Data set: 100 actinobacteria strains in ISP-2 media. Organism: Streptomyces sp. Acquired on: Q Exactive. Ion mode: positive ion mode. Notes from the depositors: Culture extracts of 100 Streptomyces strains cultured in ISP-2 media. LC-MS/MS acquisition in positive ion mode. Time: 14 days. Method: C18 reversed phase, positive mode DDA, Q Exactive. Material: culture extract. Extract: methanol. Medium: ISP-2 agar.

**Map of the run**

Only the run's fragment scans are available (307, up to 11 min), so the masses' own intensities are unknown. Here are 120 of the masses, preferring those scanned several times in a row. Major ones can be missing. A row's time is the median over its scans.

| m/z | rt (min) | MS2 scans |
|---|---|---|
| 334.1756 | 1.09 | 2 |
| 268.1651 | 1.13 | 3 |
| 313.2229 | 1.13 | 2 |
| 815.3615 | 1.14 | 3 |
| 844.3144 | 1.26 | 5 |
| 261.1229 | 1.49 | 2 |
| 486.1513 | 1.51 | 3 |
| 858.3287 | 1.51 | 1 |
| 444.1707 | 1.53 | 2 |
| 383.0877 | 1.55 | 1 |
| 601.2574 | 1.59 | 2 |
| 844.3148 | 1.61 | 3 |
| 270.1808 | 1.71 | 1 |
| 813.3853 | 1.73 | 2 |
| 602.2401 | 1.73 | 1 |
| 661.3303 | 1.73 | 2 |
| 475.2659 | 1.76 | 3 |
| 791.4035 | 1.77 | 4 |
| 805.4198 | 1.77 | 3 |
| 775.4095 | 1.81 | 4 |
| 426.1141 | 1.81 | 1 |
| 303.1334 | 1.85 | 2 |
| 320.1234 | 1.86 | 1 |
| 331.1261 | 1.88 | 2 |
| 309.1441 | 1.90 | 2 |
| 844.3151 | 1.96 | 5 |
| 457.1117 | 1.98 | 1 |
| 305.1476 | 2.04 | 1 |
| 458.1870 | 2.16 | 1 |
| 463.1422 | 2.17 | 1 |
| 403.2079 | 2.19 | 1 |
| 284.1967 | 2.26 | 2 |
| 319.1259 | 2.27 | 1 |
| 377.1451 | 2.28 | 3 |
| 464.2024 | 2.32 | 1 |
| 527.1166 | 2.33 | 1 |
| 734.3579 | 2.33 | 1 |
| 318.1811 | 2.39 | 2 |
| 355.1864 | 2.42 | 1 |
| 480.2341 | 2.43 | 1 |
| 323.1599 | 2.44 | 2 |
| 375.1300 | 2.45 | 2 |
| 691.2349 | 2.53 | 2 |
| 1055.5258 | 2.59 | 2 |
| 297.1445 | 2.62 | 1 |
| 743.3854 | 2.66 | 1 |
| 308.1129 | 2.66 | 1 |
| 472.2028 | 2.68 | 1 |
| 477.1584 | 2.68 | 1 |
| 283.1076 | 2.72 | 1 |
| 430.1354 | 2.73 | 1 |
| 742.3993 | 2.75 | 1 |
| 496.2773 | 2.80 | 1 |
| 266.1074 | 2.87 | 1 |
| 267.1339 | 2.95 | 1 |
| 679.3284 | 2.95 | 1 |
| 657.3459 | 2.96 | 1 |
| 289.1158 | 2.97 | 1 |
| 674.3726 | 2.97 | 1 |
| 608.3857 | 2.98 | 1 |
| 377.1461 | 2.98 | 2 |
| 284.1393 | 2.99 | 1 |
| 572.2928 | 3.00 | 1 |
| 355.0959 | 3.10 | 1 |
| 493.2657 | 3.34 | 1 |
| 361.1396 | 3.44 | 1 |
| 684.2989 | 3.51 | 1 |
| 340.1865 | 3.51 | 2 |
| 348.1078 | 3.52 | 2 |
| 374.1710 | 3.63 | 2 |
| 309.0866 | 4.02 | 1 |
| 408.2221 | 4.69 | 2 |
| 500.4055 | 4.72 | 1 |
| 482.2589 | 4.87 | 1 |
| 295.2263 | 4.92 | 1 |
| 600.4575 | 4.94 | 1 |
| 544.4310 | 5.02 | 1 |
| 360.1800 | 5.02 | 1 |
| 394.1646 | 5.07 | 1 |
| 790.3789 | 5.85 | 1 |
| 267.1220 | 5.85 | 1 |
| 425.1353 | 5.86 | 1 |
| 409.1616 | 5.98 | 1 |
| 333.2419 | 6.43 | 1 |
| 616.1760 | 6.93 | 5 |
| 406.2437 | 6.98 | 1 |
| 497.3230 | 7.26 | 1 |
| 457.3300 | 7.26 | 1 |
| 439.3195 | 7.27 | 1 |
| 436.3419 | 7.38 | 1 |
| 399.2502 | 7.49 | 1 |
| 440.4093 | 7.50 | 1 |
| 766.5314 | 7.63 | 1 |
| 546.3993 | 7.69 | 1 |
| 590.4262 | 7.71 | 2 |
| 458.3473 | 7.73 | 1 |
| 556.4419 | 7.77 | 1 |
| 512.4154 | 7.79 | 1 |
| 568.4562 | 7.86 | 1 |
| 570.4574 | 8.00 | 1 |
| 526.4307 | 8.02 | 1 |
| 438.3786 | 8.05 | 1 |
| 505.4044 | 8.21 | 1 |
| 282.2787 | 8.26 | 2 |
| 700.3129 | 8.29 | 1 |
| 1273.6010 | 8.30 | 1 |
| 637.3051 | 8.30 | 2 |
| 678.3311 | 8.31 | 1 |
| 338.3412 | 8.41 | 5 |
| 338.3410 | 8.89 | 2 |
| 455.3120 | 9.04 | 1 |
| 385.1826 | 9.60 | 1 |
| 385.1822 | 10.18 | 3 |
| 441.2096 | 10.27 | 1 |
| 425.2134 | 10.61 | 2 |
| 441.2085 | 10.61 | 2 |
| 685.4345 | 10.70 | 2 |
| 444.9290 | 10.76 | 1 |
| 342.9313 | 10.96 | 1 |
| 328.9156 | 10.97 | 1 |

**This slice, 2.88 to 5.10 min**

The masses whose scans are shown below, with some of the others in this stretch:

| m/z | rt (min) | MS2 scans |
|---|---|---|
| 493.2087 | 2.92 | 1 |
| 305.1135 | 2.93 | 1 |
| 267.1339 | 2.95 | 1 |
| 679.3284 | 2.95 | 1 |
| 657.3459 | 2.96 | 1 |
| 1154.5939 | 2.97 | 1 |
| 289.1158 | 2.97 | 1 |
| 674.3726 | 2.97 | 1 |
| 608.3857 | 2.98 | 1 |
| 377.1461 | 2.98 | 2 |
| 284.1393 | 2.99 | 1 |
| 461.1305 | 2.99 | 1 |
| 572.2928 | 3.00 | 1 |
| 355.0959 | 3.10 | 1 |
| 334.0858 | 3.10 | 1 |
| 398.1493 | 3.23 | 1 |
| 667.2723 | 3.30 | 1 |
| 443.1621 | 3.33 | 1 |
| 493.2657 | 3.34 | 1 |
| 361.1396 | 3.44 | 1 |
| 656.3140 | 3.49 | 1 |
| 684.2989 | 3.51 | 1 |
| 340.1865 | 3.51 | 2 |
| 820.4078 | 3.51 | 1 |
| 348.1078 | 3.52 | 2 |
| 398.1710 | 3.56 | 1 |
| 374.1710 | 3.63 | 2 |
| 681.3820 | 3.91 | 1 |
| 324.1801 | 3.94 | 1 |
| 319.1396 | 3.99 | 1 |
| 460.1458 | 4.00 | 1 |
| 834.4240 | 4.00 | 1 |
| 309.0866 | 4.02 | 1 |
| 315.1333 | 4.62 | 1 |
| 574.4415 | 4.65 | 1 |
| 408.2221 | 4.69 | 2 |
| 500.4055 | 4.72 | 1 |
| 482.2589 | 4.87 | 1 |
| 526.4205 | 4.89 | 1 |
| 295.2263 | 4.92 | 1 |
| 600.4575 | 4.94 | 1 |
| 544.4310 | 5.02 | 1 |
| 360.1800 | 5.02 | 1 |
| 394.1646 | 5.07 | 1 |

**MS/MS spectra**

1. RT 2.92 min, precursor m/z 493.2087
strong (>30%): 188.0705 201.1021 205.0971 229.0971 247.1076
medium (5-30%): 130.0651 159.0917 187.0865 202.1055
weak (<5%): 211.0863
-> The ion is C26H29N4O6+. Estimated probability 0.98.
Peaks: 130.0651 C9H8N+; 159.0917 C10H11N2+; 187.0865 C11H11N2O+; 188.0705 C11H10NO2+; 201.1021 C12H13N2O+; 205.0971 C11H13N2O2+; 229.0971 C13H13N2O2+; 247.1076 C13H15N2O3+

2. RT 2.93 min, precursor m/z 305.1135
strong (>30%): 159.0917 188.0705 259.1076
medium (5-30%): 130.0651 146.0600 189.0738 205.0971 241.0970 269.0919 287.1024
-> C15H16N2O5, seen as [M+H]+. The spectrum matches 2-(3-carboxypropanoylamino)-3-indol-3-ylpropanoic acid, O=C(O)CCC(=O)NC(Cc1c[nH]c2ccccc12)C(=O)O (MSI level 2). No standard was run, so an isomer is possible.
Peaks: 130.0651 C9H8N+ indolylmethyl (quinolinium); 146.0600 C9H8NO+; 159.0917 C10H11N2+ tryptophan immonium; 188.0705 C11H10NO2+ (*C(Cc1c[nH]c2ccccc12)C(=O)O); 205.0971 C11H13N2O2+ (*NC(Cc1c[nH]c2ccccc12)C(=O)O); 241.0970 C14H13N2O2+; 259.1076 C14H15N2O3+; 269.0919 C15H13N2O3+; 287.1024 C15H15N2O4+

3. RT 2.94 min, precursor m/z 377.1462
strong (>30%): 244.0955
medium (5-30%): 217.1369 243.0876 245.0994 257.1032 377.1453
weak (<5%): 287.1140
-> Likely Riboflavin, Cc1cc2nc3c(=O)[nH]c(=O)nc-3n(CC(O)C(O)C(O)CO)c2cc1C (C17H20N4O6, [M+H]+). Estimated probability 0.76. Likely class: Pteridines and derivatives. A better scan would help confirm this.
Candidates for C17H20N4O6 [M+H]+, with the chance of each: Riboflavin, Cc1cc2nc3c(=O)[nH]c(=O)nc-3n(CC(O)C(O)C(O)CO)c2cc1C (0.76); something else (0.24)

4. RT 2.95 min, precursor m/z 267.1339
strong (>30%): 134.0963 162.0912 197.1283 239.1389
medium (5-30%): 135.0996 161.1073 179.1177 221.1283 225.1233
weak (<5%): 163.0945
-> Ion C13H19N2O4+, likely [M+H]+ of C13H18N2O4; structure open. Estimated probability 0.91. Likely class: Carboxylic acids and derivatives.
Candidates for C13H18N2O4 [M+H]+, with the chance of each: CC(=O)NC(CCCCn1cccc1C=O)C(=O)O (in silico) (0.19); something else (0.81)
Peaks: 134.0963 C9H12N+; 161.1073 C10H13N2+; 162.0912 C10H12NO+; 179.1177 C10H15N2O+; 197.1283 C10H17N2O2+; 221.1283 C12H17N2O2+; 225.1233 C11H17N2O3+; 239.1389 C12H19N2O3+

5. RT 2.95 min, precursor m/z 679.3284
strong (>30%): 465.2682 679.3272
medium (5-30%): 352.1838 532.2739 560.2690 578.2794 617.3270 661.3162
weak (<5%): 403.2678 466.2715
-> Ion C37H45F2N4O6+; neutral C37H44F2N4O6, RDBE 17; structure open.
Peaks: 403.2678 C23H33F2N4+; 661.3162 C37H43F2N4O5+; 679.3272 precursor

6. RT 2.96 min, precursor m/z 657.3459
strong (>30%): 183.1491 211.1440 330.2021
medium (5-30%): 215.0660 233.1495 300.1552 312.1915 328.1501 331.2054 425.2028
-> No annotation.

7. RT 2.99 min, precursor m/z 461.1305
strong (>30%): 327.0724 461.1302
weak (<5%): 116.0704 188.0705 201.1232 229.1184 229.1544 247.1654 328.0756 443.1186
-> Ranked ion formulas (unconfirmed): C21H25N4O4S2+, score 0.20.

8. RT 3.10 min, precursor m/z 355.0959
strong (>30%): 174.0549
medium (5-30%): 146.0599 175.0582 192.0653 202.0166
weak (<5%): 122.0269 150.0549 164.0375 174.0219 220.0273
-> Ranked ion formulas (unconfirmed): C15H19N2O6S+, score 0.75. The first would be C15H18N2O6S as [M+H]+. If C15H19N2O6S+: peaks explained: 220.0273 C7H10NO5S+, 202.0166 C7H8NO4S+, 192.0653 C10H10NO3+, 174.0549 C10H8NO2+, 150.0549 C8H8NO2+, 146.0599 C9H8NO+.

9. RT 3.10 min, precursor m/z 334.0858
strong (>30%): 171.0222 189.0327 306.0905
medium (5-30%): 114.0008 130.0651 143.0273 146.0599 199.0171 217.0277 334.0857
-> Ion C15H16N3O4S+, likely [M+H]+ of C15H15N3O4S; structure open. Estimated probability 0.88. Likely class: Carboxylic acids and derivatives.
Candidates for C15H15N3O4S [M+H]+, with the chance of each: O=C(O)CNC(=O)C1CSC(c2c[nH]c3ccccc23)C(=O)N1 (in silico) (0.15); O=CN1C(C(=O)NCC(=O)O)CSC1c1c[nH]c2ccccc12 (in silico) (0.03); something else (0.82)
Peaks: 114.0008 C4H4NOS+; 130.0651 C9H8N+; 143.0273 C5H7N2OS+; 146.0599 C9H8NO+; 199.0171 C7H7N2O3S+; 217.0277 C7H9N2O4S+; 306.0905 C14H16N3O3S+; 334.0857 precursor

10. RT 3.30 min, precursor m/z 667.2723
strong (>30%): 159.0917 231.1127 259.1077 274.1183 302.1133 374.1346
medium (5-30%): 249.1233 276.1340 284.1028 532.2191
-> Ion C32H39N6O10+, likely [M+H]+ of C32H38N6O10; structure open. Estimated probability 0.72.
Candidates for C32H38N6O10 [M+H]+, with the chance of each: CC(NC(=O)C(CCC(=O)O)NC(=O)C(CC(=O)O)NC(=O)C(Cc1ccccc1)NC(=O)C(N)Cc1c[nH]c2ccccc12)C(=O)O (0.15); COC(=O)C(Cc1ccccc1)NC(=O)C(CC(N)=O)NC(=O)C(Cc1c[nH]c2ccccc12)NC(=O)C(CC(=O)O)NC(=O)C(C)O (in silico) (0.08); something else (0.77)
Peaks: 159.0917 C10H11N2+; 231.1127 C13H15N2O2+; 249.1233 C13H17N2O3+; 259.1077 C14H15N2O3+; 274.1183 C14H16N3O3+; 276.1340 C14H18N3O3+; 284.1028 C15H14N3O3+; 302.1133 C15H16N3O4+; 374.1346 C18H20N3O6+

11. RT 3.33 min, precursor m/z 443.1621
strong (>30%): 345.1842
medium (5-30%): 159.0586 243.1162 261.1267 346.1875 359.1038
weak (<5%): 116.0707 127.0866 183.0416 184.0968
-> Ion C16H32N2O8PS+, likely [M+H]+ of C16H31N2O8PS; structure open. Estimated probability 0.92. Likely class: Carboxylic acids and derivatives.
Candidates for C16H31N2O8PS [M+H]+, with the chance of each: CCCCC(=O)SCCNC(=O)CCNC(=O)C(O)C(C)(C)COP(=O)(O)O (in silico) (0.13); CC(C)CC(=O)SCCNC(=O)CCNC(=O)C(O)C(C)(C)COP(=O)(O)O (in silico) (0.06); something else (0.81)
Peaks: 159.0586 C6H11N2OS+; 243.1162 C11H19N2O2S+; 261.1267 C11H21N2O3S+; 345.1842 C16H29N2O4S+; 359.1038 C11H24N2O7PS+

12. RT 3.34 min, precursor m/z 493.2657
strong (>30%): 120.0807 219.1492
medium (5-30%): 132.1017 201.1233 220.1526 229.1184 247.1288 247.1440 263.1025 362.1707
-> Ion C24H37N4O7+, likely [M+H]+ of C24H36N4O7; structure open. Estimated probability 1.00. Likely class: Polypeptides.
Candidates for C24H36N4O7 [M+H]+, with the chance of each: CC(C)CC(NC(=O)C(CC(=O)O)NC(=O)C(Cc1ccccc1)NC(=O)C(N)C(C)C)C(=O)O (in silico) (0.09); CCC(C)C(NC(=O)C(CC(=O)O)NC(=O)C(Cc1ccccc1)NC(=O)C(N)C(C)C)C(=O)O (in silico) (0.08); something else (0.83)
Peaks: 120.0807 C8H10N+; 132.1017 C6H14NO2+; 201.1233 C9H17N2O3+; 219.1492 C13H19N2O+; 229.1184 C10H17N2O4+; 247.1288 C10H19N2O5+; 247.1440 C14H19N2O2+; 263.1025 C13H15N2O4+; 362.1707 C18H24N3O5+

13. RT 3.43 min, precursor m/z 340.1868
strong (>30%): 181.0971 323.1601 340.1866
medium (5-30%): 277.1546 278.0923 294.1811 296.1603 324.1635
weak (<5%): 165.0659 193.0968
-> Ion C16H26N3O5+, likely [M+H]+ of C16H25N3O5; structure open. Estimated probability 0.71.
Peaks: 181.0971 C9H13N2O2+; 277.1546 C15H21N2O3+; 294.1811 C15H24N3O3+; 296.1603 C14H22N3O4+; 323.1601 C16H23N2O5+; 340.1866 precursor

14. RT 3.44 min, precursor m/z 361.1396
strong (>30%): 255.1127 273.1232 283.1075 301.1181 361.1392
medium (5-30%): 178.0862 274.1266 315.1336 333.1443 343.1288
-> Ion C18H21N2O6+, likely [M+H]+ of C18H20N2O6; structure open. Estimated probability 0.97.
Candidates for C18H20N2O6 [M+H]+, with the chance of each: CC1=C(CCC(=O)O)C(=Cc2[nH]c(C=O)c(C)c2CCC(=O)O)NC1=O (in silico) (0.09); Cc1c(-c2[nH]c(C=O)c(CCC(=O)O)c2C)[nH]c(C=O)c1CCC(=O)O (in silico) (0.03); Cc1c(C=O)[nH]c(-c2[nH]c(C=O)c(C)c2CCC(=O)O)c1CCC(=O)O (in silico) (0.03); something else (0.85)
Peaks: 178.0862 C10H12NO2+; 255.1127 C15H15N2O2+; 273.1232 C15H17N2O3+; 283.1075 C16H15N2O3+; 301.1181 C16H17N2O4+; 315.1336 C17H19N2O4+; 333.1443 C17H21N2O5+; 343.1288 C18H19N2O5+; 361.1392 precursor

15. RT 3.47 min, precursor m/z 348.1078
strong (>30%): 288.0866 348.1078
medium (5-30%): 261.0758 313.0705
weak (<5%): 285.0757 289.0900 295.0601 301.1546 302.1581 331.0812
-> Best ion formula, uncertain: C17H18NO7+. Estimated probability 0.65.
Peaks: 261.0758 C14H13O5+; 285.0757 C16H13O5+; 288.0866 C15H14NO5+; 295.0601 C17H11O5+; 313.0705 C17H13O6+; 331.0812 C17H15O7+; 348.1078 precursor

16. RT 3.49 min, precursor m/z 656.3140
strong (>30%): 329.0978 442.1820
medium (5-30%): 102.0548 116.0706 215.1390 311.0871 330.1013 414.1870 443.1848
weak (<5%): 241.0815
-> By mass alone: 116.0706 C5H10NO2+, 102.0548 C4H8NO2+.

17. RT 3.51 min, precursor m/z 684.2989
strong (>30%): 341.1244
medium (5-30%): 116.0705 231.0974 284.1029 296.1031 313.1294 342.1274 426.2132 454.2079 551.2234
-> Ion C32H42N7O10+, likely [M+H]+ of C32H41N7O10; structure open. Estimated probability 1.00. Likely class: Polypeptides.
Peaks: 116.0705 C5H10NO2+; 231.0974 C9H15N2O5+; 284.1029 C15H14N3O3+; 296.1031 C16H14N3O3+; 551.2234 C27H31N6O7+

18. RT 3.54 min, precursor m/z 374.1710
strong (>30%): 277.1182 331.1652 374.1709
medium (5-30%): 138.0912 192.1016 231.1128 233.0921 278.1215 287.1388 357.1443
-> Ion C19H24N3O5+, likely [M+H]+ of C19H23N3O5; structure open. Estimated probability 0.83.
Peaks: 138.0912 C8H12NO+; 192.1016 C11H14NO2+; 231.1128 C13H15N2O2+; 233.0921 C12H13N2O3+; 277.1182 C14H17N2O4+; 287.1388 C16H19N2O3+; 331.1652 C18H23N2O4+; 357.1443 C19H21N2O5+; 374.1709 precursor

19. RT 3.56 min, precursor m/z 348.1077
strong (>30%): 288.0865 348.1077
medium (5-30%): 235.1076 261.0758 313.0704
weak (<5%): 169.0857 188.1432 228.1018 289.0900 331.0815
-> Best ion formula, uncertain: C17H18NO7+. Estimated probability 0.65.
Peaks: 169.0857 C9H13O3+; 228.1018 C14H14NO2+; 261.0758 C14H13O5+; 288.0865 C15H14NO5+; 313.0704 C17H13O6+; 331.0815 C17H15O7+; 348.1077 precursor

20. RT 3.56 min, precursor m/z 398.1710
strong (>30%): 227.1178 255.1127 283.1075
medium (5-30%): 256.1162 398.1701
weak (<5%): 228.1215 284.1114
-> Ion C21H24N3O5+, likely [M+H]+ of C21H23N3O5; structure open. Estimated probability 0.95. Likely class: Carboxylic acids and derivatives.
Peaks: 227.1178 C14H15N2O+; 255.1127 C15H15N2O2+; 283.1075 C16H15N2O3+; 398.1701 precursor

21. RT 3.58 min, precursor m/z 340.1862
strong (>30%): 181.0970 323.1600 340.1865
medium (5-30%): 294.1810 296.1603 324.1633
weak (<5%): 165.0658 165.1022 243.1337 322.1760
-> The ion is C16H26N3O5+. Estimated probability 0.99.
Peaks: 181.0970 C9H13N2O2+; 243.1337 C11H19N2O4+; 294.1810 C15H24N3O3+; 296.1603 C14H22N3O4+; 323.1600 C16H23N2O5+; 340.1865 precursor

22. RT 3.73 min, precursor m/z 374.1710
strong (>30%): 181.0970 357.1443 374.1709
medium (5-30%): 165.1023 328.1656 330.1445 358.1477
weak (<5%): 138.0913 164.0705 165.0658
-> The ion is C19H24N3O5+. Estimated probability 0.98.
Peaks: 138.0913 C8H12NO+; 164.0705 C9H10NO2+; 165.0658 C8H9N2O2+; 165.1023 C9H13N2O+; 181.0970 C9H13N2O2+; 328.1656 C18H22N3O3+; 330.1445 C17H20N3O4+; 357.1443 C19H21N2O5+; 374.1709 precursor

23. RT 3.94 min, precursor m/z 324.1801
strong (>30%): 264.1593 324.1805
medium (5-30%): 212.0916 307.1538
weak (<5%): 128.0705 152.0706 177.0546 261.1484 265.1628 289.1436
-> The ion is C17H26NO5+. Estimated probability 0.98.
Peaks: 128.0705 C6H10NO2+; 152.0706 C8H10NO2+; 177.0546 C10H9O3+; 212.0916 C10H14NO4+; 261.1484 C16H21O3+; 264.1593 C15H22NO3+; 289.1436 C17H21O4+; 307.1538 C17H23O5+; 324.1805 precursor

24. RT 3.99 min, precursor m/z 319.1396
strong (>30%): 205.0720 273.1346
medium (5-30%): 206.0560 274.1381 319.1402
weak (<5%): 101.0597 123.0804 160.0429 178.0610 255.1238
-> Ion C15H19N4O4+, likely [M+H]+ of C15H18N4O4; structure open. Estimated probability 0.97. Likely class: Carboxylic acids and derivatives.
Candidates for C15H18N4O4 [M+H]+, with the chance of each: CCC(C)C(NC(=O)c1ccc2nc(C)[nH]c(=O)c2n1)C(=O)O (in silico) (0.15); something else (0.85)
Peaks: 205.0720 C9H9N4O2+; 206.0560 C9H8N3O3+; 273.1346 C14H17N4O2+; 319.1402 precursor

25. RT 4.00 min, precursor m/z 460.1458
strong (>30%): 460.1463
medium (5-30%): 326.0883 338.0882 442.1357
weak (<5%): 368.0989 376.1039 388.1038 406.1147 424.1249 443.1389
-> Neutral losses: H2O to 442.1357, 2 H2O to 424.1249. Ranked ion formulas (unconfirmed): C19H26NO12+, score 0.72. If C19H26NO12+: peaks explained: 442.1357 C19H24NO11+, 424.1249 C19H22NO10+, 406.1147 C19H20NO9+, 388.1038 C19H18NO8+, 376.1039 C18H18NO8+, 368.0989 C16H18NO9+, 338.0882 C15H16NO8+, 326.0883 C14H16NO8+.

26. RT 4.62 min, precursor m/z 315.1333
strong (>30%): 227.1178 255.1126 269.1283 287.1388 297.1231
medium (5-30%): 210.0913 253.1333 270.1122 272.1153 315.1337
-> Ion C17H19N2O4+, likely [M+H]+ of C17H18N2O4; structure open. Estimated probability 0.96. Likely class: Tetrapyrroles and derivatives.
Candidates for C17H18N2O4 [M+H]+, with the chance of each: C=CC1=C(C)C(=O)NC1=Cc1[nH]c(C=O)c(CCC(=O)O)c1C (0.18); C=CC1=C(C)C(=Cc2[nH]c(C=O)c(CCC(=O)O)c2C)NC1=O (0.09); something else (0.73)
Peaks: 210.0913 C14H12NO+; 227.1178 C14H15N2O+; 253.1333 C16H17N2O+; 255.1126 C15H15N2O2+; 269.1283 C16H17N2O2+; 270.1122 C16H16NO3+; 272.1153 C15H16N2O3+•; 287.1388 C16H19N2O3+; 297.1231 C17H17N2O3+; 315.1337 precursor

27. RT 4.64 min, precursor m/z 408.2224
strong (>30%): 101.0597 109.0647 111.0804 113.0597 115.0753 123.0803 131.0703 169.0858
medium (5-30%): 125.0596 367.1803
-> Ion C18H34NO9+, likely [M+NH4]+ of C18H30O9; structure open. Estimated probability 0.76.
Peaks: 101.0597 C5H9O2+; 109.0647 C7H9O+; 111.0804 C7H11O+; 113.0597 C6H9O2+; 115.0753 C6H11O2+; 123.0803 C8H11O+; 125.0596 C7H9O2+; 131.0703 C6H11O3+; 169.0858 C9H13O3+

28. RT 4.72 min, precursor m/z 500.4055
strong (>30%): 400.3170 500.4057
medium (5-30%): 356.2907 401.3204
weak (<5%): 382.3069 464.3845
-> Ranked ion formulas (unconfirmed): C27H54N3O5+, score 0.73. The first would be C27H53N3O5 as [M+H]+. If C27H54N3O5+: peaks explained: 464.3845 C27H50N3O3+, 400.3170 C21H42N3O4+, 356.2907 C19H38N3O3+.

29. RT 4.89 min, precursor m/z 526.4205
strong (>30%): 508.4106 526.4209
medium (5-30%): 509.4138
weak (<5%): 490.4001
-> Best ion formula, uncertain: C29H56N3O5+. Estimated probability 0.83.
Candidates for C29H55N3O5 [M+H]+, with the chance of each: CCCCNC(=O)C(C)CC(O)C1CC(C)CCCCCCC(CCC)OCC(=O)N(C)C(C)C(=O)N1 (0.14); something else (0.86)
Peaks: 508.4106 C29H54N3O4+; 526.4209 precursor

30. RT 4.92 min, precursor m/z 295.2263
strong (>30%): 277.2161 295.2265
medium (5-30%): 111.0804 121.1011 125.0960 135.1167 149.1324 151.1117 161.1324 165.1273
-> The ion is C18H31O3+. Estimated probability 1.00.
Peaks: 111.0804 C7H11O+; 121.1011 C9H13+; 125.0960 C8H13O+; 135.1167 C10H15+; 149.1324 C11H17+; 151.1117 C10H15O+; 161.1324 C12H17+; 165.1273 C11H17O+; 277.2161 C18H29O2+; 295.2265 precursor

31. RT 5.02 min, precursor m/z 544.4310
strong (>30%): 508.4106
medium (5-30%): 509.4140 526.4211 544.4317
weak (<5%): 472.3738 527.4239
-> Best ion formula, uncertain: C29H58N3O6+. Estimated probability 0.68.
Peaks: 508.4106 C29H54N3O4+; 526.4211 C29H56N3O5+; 544.4317 precursor

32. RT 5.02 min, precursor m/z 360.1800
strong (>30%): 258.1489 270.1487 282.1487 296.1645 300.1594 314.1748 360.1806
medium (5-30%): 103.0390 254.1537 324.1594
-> Ion C20H26NO5+, likely [M+H]+ of C20H25NO5; structure open. Estimated probability 0.78.
Peaks: 103.0390 C4H7O3+; 254.1537 C17H20NO+; 258.1489 C16H20NO2+; 270.1487 C17H20NO2+; 282.1487 C18H20NO2+; 296.1645 C19H22NO2+; 300.1594 C18H22NO3+; 314.1748 C19H24NO3+; 324.1594 C20H22NO3+; 360.1806 precursor

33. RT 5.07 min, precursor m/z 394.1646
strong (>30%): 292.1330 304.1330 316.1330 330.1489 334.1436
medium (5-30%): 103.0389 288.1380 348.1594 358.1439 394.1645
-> Ion C23H24NO5+, likely [M+H]+ of C23H23NO5; structure open. Estimated probability 0.73.
Peaks: 103.0389 C4H7O3+; 288.1380 C20H18NO+; 292.1330 C19H18NO2+; 304.1330 C20H18NO2+; 316.1330 C21H18NO2+; 330.1489 C22H20NO2+; 334.1436 C21H20NO3+; 348.1594 C22H22NO3+; 358.1439 C23H20NO3+; 394.1645 precursor

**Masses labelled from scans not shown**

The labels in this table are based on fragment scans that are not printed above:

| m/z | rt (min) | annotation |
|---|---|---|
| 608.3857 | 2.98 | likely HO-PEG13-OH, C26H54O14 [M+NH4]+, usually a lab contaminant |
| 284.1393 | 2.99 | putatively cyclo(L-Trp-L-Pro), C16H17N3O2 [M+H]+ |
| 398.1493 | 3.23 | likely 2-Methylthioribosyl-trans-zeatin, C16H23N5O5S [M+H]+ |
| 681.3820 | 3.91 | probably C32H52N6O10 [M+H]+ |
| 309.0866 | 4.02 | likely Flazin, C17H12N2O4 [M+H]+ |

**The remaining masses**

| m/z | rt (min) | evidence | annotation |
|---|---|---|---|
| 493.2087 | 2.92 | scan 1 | C26H29N4O6+ |
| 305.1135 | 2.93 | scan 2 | putatively 2-(3-carboxypropanoylamino)-3-indol-3-ylpropanoic acid, C15H16N2O5 [M+H]+ |
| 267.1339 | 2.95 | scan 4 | probably C13H18N2O4 [M+H]+ |
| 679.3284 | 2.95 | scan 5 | C37H45F2N4O6+ |
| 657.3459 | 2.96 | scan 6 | unknown |
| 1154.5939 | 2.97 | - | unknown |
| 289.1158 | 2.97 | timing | probably [M+Na]+ of the molecule that gives 267.1339 (C13H18N2O4) |
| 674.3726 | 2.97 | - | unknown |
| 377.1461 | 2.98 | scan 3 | likely Riboflavin, C17H20N4O6 [M+H]+ |
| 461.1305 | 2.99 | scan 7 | unknown |
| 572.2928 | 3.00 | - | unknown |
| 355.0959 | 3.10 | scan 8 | unknown |
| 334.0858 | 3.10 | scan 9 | probably C15H15N3O4S [M+H]+ |
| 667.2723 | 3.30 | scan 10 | probably C32H38N6O10 [M+H]+ |
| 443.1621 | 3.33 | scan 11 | probably C16H31N2O8PS [M+H]+ |
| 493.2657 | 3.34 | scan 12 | probably C24H36N4O7 [M+H]+ |
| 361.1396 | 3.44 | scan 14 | probably C18H20N2O6 [M+H]+ |
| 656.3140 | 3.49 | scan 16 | unknown |
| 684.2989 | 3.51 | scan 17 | probably C32H41N7O10 [M+H]+ |
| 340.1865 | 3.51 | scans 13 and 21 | probably C16H25N3O5 [M+H]+ |
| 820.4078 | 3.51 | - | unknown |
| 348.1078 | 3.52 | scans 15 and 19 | tentatively C17H18NO7+ |
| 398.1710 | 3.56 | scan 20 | probably C21H23N3O5 [M+H]+ |
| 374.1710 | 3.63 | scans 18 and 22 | probably C19H23N3O5 [M+H]+ |
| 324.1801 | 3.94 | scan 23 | C17H26NO5+ |
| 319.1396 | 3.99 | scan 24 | probably C15H18N4O4 [M+H]+ |
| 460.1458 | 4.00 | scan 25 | unknown |
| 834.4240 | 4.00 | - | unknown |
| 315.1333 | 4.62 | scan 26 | probably C17H18N2O4 [M+H]+ |
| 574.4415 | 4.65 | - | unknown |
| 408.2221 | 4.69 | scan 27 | probably C18H30O9 [M+NH4]+ |
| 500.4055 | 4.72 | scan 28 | unknown |
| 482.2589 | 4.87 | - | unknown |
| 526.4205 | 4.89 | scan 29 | tentatively C29H56N3O5+ |
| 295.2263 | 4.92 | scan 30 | C18H31O3+ |
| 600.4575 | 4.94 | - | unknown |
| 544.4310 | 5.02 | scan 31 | tentatively C29H58N3O6+ |
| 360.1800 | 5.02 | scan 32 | probably C20H25NO5 [M+H]+ |
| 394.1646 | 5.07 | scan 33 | probably C23H23NO5 [M+H]+ |

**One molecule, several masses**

- At 2.95 min, 2 masses probably come from one molecule, C13H18N2O4: 267.1339 [M+H]+ and 289.1158 [M+Na]+.